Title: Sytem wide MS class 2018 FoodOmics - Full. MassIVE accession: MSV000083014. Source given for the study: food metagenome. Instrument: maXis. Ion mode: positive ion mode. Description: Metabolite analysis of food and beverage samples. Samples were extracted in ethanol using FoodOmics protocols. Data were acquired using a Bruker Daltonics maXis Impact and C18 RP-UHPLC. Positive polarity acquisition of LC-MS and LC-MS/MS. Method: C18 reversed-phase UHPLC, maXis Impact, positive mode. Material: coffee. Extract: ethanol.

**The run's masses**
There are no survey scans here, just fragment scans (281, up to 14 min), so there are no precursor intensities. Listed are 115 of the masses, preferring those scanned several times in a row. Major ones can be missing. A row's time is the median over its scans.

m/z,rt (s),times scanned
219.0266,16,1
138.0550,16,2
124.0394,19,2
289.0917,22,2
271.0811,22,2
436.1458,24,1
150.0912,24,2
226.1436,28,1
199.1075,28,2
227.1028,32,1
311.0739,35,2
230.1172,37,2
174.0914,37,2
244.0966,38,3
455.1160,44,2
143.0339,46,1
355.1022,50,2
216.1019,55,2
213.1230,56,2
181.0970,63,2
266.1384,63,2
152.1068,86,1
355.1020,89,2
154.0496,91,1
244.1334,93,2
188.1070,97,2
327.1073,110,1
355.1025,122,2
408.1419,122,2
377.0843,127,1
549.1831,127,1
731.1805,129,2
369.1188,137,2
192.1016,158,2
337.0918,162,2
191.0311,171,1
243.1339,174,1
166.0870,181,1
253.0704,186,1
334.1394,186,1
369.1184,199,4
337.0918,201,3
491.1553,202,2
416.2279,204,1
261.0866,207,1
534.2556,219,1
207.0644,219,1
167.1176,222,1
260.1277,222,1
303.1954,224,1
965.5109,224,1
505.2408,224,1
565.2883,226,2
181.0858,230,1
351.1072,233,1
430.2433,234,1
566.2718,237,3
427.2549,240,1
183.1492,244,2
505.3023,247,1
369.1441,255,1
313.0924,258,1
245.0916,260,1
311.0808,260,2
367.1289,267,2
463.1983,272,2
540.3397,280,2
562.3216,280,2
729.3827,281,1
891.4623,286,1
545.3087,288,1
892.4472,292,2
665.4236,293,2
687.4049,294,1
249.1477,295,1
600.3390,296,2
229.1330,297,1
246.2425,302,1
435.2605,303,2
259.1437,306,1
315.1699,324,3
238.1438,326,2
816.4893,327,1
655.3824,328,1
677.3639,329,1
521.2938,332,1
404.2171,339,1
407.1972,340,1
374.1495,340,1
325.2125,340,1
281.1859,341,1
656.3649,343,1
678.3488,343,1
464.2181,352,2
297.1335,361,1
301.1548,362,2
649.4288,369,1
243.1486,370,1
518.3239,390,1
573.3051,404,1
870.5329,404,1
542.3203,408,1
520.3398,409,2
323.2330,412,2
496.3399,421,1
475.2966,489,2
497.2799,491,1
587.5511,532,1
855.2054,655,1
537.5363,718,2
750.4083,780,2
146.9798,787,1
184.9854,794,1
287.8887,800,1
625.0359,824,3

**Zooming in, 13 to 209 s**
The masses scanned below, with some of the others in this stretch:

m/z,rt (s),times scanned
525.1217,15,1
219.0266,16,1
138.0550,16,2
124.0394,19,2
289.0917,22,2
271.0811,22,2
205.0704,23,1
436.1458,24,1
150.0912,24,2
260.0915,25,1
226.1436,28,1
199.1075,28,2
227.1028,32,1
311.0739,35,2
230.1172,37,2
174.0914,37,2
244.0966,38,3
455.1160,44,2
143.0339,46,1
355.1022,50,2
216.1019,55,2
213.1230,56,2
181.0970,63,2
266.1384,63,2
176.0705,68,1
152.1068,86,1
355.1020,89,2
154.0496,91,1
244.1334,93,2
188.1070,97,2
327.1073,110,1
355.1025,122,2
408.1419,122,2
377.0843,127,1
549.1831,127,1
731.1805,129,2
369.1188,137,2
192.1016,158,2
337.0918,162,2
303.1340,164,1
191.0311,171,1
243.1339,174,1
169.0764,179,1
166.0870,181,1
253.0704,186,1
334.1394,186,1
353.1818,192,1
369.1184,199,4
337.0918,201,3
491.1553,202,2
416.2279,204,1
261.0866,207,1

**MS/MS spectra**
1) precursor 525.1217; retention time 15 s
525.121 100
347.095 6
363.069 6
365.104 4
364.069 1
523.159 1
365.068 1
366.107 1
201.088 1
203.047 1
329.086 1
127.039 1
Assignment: Ion C21H26NaO14+, likely [M+Na]+ of C21H26O14; structure open.
Peak assignments:
  127.039 = C6H7O3+
  201.088 = C11H14NaO2+
  203.047 = C13H8NaO+
  329.086 = C14H17O9+
  347.095 = C12H20NaO10+
  363.069 = C15H16NaO9+
  365.068 = C11H18NaO12+
  525.121 = C21H26NaO14+ precursor
Possible structures for C21H26O14 [M+Na]+ (probability):
  15% O=c1ccc2cc(OC3OC(COC4OC(CO)C(O)C(O)C4O)C(O)C(O)C3O)c(O)cc2o1
  5% O=c1ccc2ccc(OC3OC(COC4OC(CO)C(O)C(O)C4O)C(O)C(O)C3O)c(O)c2o1 (in silico)
  80% not listed

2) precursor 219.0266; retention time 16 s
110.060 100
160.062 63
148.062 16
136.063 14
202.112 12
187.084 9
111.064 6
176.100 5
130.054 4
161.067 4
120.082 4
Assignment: No formula scored well. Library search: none.

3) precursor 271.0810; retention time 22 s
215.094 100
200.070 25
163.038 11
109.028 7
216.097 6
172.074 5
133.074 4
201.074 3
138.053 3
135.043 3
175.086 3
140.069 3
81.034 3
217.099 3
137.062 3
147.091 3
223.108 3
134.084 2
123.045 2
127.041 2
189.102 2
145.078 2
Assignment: Composition C12H15O7+; not identified further. Another ion of the same compound would help confirm this. Much of the strong signal is not assigned to this ion.

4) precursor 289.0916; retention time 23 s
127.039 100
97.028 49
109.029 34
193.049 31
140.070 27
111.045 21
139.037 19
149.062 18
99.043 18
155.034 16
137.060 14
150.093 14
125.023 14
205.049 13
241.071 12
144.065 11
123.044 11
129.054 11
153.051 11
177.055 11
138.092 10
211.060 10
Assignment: Composition C12H17O8+; not identified further.
Peak assignments:
  97.028 = C5H5O2+
  109.029 = C6H5O2+
  111.045 = C6H7O2+
  123.044 = C7H7O2+
  125.023 = C6H5O3+
  127.039 = C6H7O3+
  129.054 = C6H9O3+
  137.060 = C8H9O2+
  155.034 = C7H7O4+
  177.055 = C10H9O3+
  193.049 = C10H9O4+
  205.049 = C11H9O4+
  211.060 = C10H11O5+ loss of C2H6O3
  241.071 = C11H13O6+ loss of CH4O2

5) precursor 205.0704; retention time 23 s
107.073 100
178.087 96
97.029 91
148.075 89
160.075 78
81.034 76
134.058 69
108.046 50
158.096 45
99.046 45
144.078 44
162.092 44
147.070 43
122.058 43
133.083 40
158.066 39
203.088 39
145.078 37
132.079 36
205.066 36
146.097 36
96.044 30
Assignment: No formula scored well. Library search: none.

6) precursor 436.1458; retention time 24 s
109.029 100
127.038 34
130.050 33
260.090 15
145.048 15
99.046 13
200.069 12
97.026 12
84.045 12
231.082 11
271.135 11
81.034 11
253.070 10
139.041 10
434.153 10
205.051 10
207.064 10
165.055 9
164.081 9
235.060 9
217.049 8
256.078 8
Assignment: Best ion formula, uncertain: C17H26NO12+.
Peak assignments:
  81.034 = C5H5O+
  109.029 = C6H5O2+
  127.038 = C6H7O3+
  165.055 = C9H9O3+
  217.049 = C12H9O4+
  235.060 = C12H11O5+
  253.070 = C12H13O6+

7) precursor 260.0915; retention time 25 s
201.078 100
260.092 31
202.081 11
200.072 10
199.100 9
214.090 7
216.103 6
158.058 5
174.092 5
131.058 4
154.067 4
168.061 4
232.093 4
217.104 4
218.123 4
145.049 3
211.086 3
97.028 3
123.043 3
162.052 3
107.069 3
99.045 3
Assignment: Tentative formulas, best first: C14H14NO4+, score 0.76. The first would be C14H13NO4 as [M+H]+. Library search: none.

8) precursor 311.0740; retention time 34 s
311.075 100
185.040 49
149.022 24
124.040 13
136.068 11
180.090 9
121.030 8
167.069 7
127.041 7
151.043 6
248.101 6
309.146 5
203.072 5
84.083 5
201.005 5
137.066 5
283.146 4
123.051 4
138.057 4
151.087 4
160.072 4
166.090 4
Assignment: Losses from the precursor: C6H10O5 to 149.022. No formula scored well. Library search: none.

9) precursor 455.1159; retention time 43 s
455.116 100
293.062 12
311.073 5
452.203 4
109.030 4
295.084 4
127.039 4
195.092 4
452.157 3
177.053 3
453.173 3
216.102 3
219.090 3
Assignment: Best ion formula, uncertain: C18H24NaO12+. A better scan would help confirm this.

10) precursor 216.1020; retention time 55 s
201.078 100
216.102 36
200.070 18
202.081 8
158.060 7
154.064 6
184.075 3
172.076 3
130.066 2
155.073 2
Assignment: Ion C13H14NO2+, likely [M+H]+ of C13H13NO2; structure open.
Peak assignments:
  158.060 = C10H8NO+ loss of C3H6O
  200.070 = C12H10NO2+ loss of CH4
  201.078 = C12H11NO2+•
  216.102 = C13H14NO2+ precursor

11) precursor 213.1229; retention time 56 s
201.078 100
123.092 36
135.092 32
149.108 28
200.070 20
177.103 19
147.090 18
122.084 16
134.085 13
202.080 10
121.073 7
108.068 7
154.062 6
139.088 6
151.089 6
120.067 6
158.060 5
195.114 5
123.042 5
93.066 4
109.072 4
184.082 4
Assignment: Composition C10H17N2O3+; not identified further. A better scan would help confirm this.

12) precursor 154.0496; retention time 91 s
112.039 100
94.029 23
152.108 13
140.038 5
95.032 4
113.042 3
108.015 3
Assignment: Ion C7H8NO3+, likely [M+H]+ of C7H7NO3; structure open.
Peak assignments:
  94.029 = C5H4NO+ loss of C2H4O2
  112.039 = C5H6NO2+ loss of C2H2O

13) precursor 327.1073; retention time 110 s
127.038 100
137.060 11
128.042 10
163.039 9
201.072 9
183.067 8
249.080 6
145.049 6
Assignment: Composition C15H19O8+; not identified further.
Peak assignments:
  127.038 = C6H7O3+
  137.060 = C8H9O2+
  145.049 = C6H9O4+
  163.039 = C9H7O3+

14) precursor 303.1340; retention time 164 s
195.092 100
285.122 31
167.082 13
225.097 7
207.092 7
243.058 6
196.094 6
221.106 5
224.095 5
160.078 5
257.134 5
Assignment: [M+H]+ of C16H18N2O4; a weak lead is Aspergillspin B, OCC(O)C(O)CC(O)c1nccc2c1[nH]c1ccccc12 or something close to it. Likely class: Harmala alkaloids.
Peak assignments:
  167.082 = C8H11N2O2+
  195.092 = C13H11N2+
  207.092 = C14H11N2+
  285.122 = C16H17N2O3+ loss of H2O
Possible structures for C16H18N2O4 [M+H]+ (probability):
  36% Aspergillspin B, OCC(O)C(O)CC(O)c1nccc2c1[nH]c1ccccc12
  64% not listed

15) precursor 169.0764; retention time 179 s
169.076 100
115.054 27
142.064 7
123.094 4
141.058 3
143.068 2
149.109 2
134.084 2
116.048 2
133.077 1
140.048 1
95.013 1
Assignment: Ion C11H9N2+, likely [M+H]+ of C11H8N2; structure open.
Peak assignments:
  115.054 = C9H7+ loss of C2H2N2
  141.058 = C10H7N+•
  142.064 = C10H8N+ loss of HCN
  169.076 = C11H9N2+ precursor
Possible structures for C11H8N2 [M+H]+ (probability):
  7% Norharman, c1ccc2c(c1)[nH]c1cnccc12
  5% Carboline, c1ccc2c(c1)[nH]c1ncccc12
  88% not listed

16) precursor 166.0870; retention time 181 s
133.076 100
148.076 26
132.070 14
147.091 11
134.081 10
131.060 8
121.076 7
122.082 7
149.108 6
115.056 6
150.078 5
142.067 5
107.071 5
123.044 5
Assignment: Ion C9H12NO2+, likely [M+H]+ of C9H11NO2; structure open. Much of the strong signal is not assigned to this ion.

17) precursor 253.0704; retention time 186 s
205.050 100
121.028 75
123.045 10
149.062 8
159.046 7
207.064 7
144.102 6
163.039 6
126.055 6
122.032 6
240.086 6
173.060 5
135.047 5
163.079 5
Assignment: Best ion formula, uncertain: C12H13O6+.
Peak assignments:
  121.028 = C7H5O2+
  123.045 = C7H7O2+
  163.039 = C9H7O3+ loss of C3H6O3
  173.060 = C11H9O2+ loss of CH4O4
  205.050 = C11H9O4+ loss of CH4O2

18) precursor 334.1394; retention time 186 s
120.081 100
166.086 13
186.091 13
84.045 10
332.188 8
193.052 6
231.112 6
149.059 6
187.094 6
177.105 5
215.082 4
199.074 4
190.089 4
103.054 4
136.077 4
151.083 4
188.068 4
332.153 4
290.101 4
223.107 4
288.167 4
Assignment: Composition C16H20N3O5+; not identified further.
Peak assignments:
  84.045 = C4H6NO+
  120.081 = C8H10N+
  149.059 = C9H9O2+
  166.086 = C9H12NO2+
  186.091 = C12H12NO+
  215.082 = C12H11N2O2+
  231.112 = C13H15N2O2+

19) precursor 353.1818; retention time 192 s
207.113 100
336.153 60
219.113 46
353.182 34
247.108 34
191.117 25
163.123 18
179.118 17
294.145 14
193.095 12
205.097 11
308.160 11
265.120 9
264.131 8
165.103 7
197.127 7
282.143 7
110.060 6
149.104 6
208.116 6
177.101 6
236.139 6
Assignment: Losses from the precursor: CH3NO to 308.160. By mass alone: 163.123 C10H15N2+, 110.060 C6H8NO+. No formula scored well. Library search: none.

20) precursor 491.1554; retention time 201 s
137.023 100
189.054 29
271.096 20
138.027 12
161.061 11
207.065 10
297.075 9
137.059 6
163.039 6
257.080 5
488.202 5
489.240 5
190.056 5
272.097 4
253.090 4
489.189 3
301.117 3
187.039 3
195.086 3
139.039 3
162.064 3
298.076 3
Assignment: Best ion formula, uncertain: C24H27O11+.
Peak assignments:
  137.023 = C7H5O3+
  137.059 = C8H9O2+
  163.039 = C9H7O3+
  189.054 = C11H9O3+
  207.065 = C11H11O4+
  271.096 = C16H15O4+
  297.075 = C17H13O5+

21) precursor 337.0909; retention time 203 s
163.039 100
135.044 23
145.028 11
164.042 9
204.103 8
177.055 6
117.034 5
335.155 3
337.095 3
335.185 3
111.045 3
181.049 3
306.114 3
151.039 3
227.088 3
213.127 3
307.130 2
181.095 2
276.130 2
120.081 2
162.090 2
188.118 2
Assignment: Ion C16H17O8+, likely [M+H]+ of C16H16O8; structure open.
Peak assignments:
  117.034 = C8H5O+
  135.044 = C8H7O2+
  145.028 = C9H5O2+
  163.039 = C9H7O3+
  177.055 = C10H9O3+
  337.095 = C16H17O8+ precursor
Possible structures for C16H16O8 [M+H]+ (probability):
  14% Dactylifric acid, O=C(C=Cc1ccc(O)c(O)c1)OC1C=C(C(=O)O)CC(O)C1O
  9% 3-Caffeoylquinic acid lactone, O=C(C=Cc1ccc(O)c(O)c1)OC1CC2(O)CC(OC2=O)C1O
  7% 4-o-caffeoylshikimic acid, O=C(C=Cc1ccc(O)c(O)c1)OC1C(O)C=C(C(=O)O)CC1O
  5% O=C(C=Cc1ccc(O)c(O)c1)OC12CC(O)C(O)C(C1)OC2=O
  65% not listed

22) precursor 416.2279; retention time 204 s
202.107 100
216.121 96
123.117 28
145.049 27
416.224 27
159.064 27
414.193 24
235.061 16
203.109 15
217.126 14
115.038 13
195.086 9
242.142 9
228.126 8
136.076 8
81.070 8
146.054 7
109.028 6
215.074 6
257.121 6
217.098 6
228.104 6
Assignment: Ion C20H34NO8+, likely [M+H]+ of C20H33NO8; structure open. A better scan would help confirm this.
Peak assignments:
  81.070 = C6H9+
  109.028 = C6H5O2+
  123.117 = C9H15+
  136.076 = C8H10NO+
  145.049 = C6H9O4+
  159.064 = C7H11O4+
  195.086 = C7H15O6+
  202.107 = C9H16NO4+
  416.224 = C20H34NO8+ precursor

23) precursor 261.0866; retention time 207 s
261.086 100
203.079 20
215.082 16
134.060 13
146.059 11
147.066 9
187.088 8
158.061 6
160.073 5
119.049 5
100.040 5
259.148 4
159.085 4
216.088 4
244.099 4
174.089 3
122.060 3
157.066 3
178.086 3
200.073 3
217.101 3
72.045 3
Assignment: Best ion formula, uncertain: C13H13N2O4+. A better scan would help confirm this.

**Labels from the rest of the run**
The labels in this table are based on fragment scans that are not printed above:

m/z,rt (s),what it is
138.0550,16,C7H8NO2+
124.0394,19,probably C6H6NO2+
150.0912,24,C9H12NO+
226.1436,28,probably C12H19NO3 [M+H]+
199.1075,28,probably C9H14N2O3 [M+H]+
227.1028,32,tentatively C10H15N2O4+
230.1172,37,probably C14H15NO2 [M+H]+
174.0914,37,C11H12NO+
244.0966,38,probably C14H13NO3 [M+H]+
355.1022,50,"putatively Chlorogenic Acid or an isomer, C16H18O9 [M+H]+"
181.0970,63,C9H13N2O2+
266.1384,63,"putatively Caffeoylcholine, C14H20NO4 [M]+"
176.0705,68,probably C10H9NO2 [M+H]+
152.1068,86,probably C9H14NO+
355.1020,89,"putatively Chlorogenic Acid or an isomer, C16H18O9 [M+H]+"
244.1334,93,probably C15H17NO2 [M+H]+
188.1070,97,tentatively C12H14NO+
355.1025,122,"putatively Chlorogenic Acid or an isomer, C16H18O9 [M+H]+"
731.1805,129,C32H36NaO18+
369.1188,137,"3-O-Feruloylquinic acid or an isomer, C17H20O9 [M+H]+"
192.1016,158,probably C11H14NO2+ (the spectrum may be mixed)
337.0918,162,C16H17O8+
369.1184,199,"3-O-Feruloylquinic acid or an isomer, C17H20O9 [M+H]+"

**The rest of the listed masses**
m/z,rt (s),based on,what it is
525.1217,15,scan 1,probably C21H26O14 [M+Na]+
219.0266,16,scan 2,unlabelled
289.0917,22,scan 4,C12H17O8+
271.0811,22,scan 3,probably C12H15O7+ (the spectrum may be mixed)
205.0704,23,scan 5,unlabelled
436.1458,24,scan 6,tentatively C17H26NO12+
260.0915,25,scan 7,unlabelled
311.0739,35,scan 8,unlabelled
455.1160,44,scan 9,tentatively C18H24NaO12+
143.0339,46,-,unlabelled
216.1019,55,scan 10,probably C13H13NO2 [M+H]+
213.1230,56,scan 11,probably C10H17N2O3+
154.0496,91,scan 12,probably C7H7NO3 [M+H]+
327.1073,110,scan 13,C15H19O8+
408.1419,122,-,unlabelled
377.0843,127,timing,probably [M+Na]+ of the molecule that gives 355.1025 (putatively Chlorogenic Acid or an isomer)
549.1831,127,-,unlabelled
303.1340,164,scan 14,"tentatively Aspergillspin B or an isomer, C16H18N2O4 [M+H]+"
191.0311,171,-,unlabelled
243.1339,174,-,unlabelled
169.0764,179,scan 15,probably C11H8N2 [M+H]+
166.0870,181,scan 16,probably C9H11NO2 [M+H]+ (the spectrum may be mixed)
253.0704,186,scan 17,tentatively C12H13O6+
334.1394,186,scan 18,C16H20N3O5+
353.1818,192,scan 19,unlabelled
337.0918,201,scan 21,probably C16H16O8 [M+H]+
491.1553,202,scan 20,tentatively C24H27O11+
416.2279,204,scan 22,probably C20H33NO8 [M+H]+
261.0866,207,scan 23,tentatively C13H13N2O4+

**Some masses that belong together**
- At 122 s, 2 masses probably come from one molecule, putatively Chlorogenic Acid or an isomer (C16H18O9): 355.1025 [M+H]+ and 377.0843 [M+Na]+.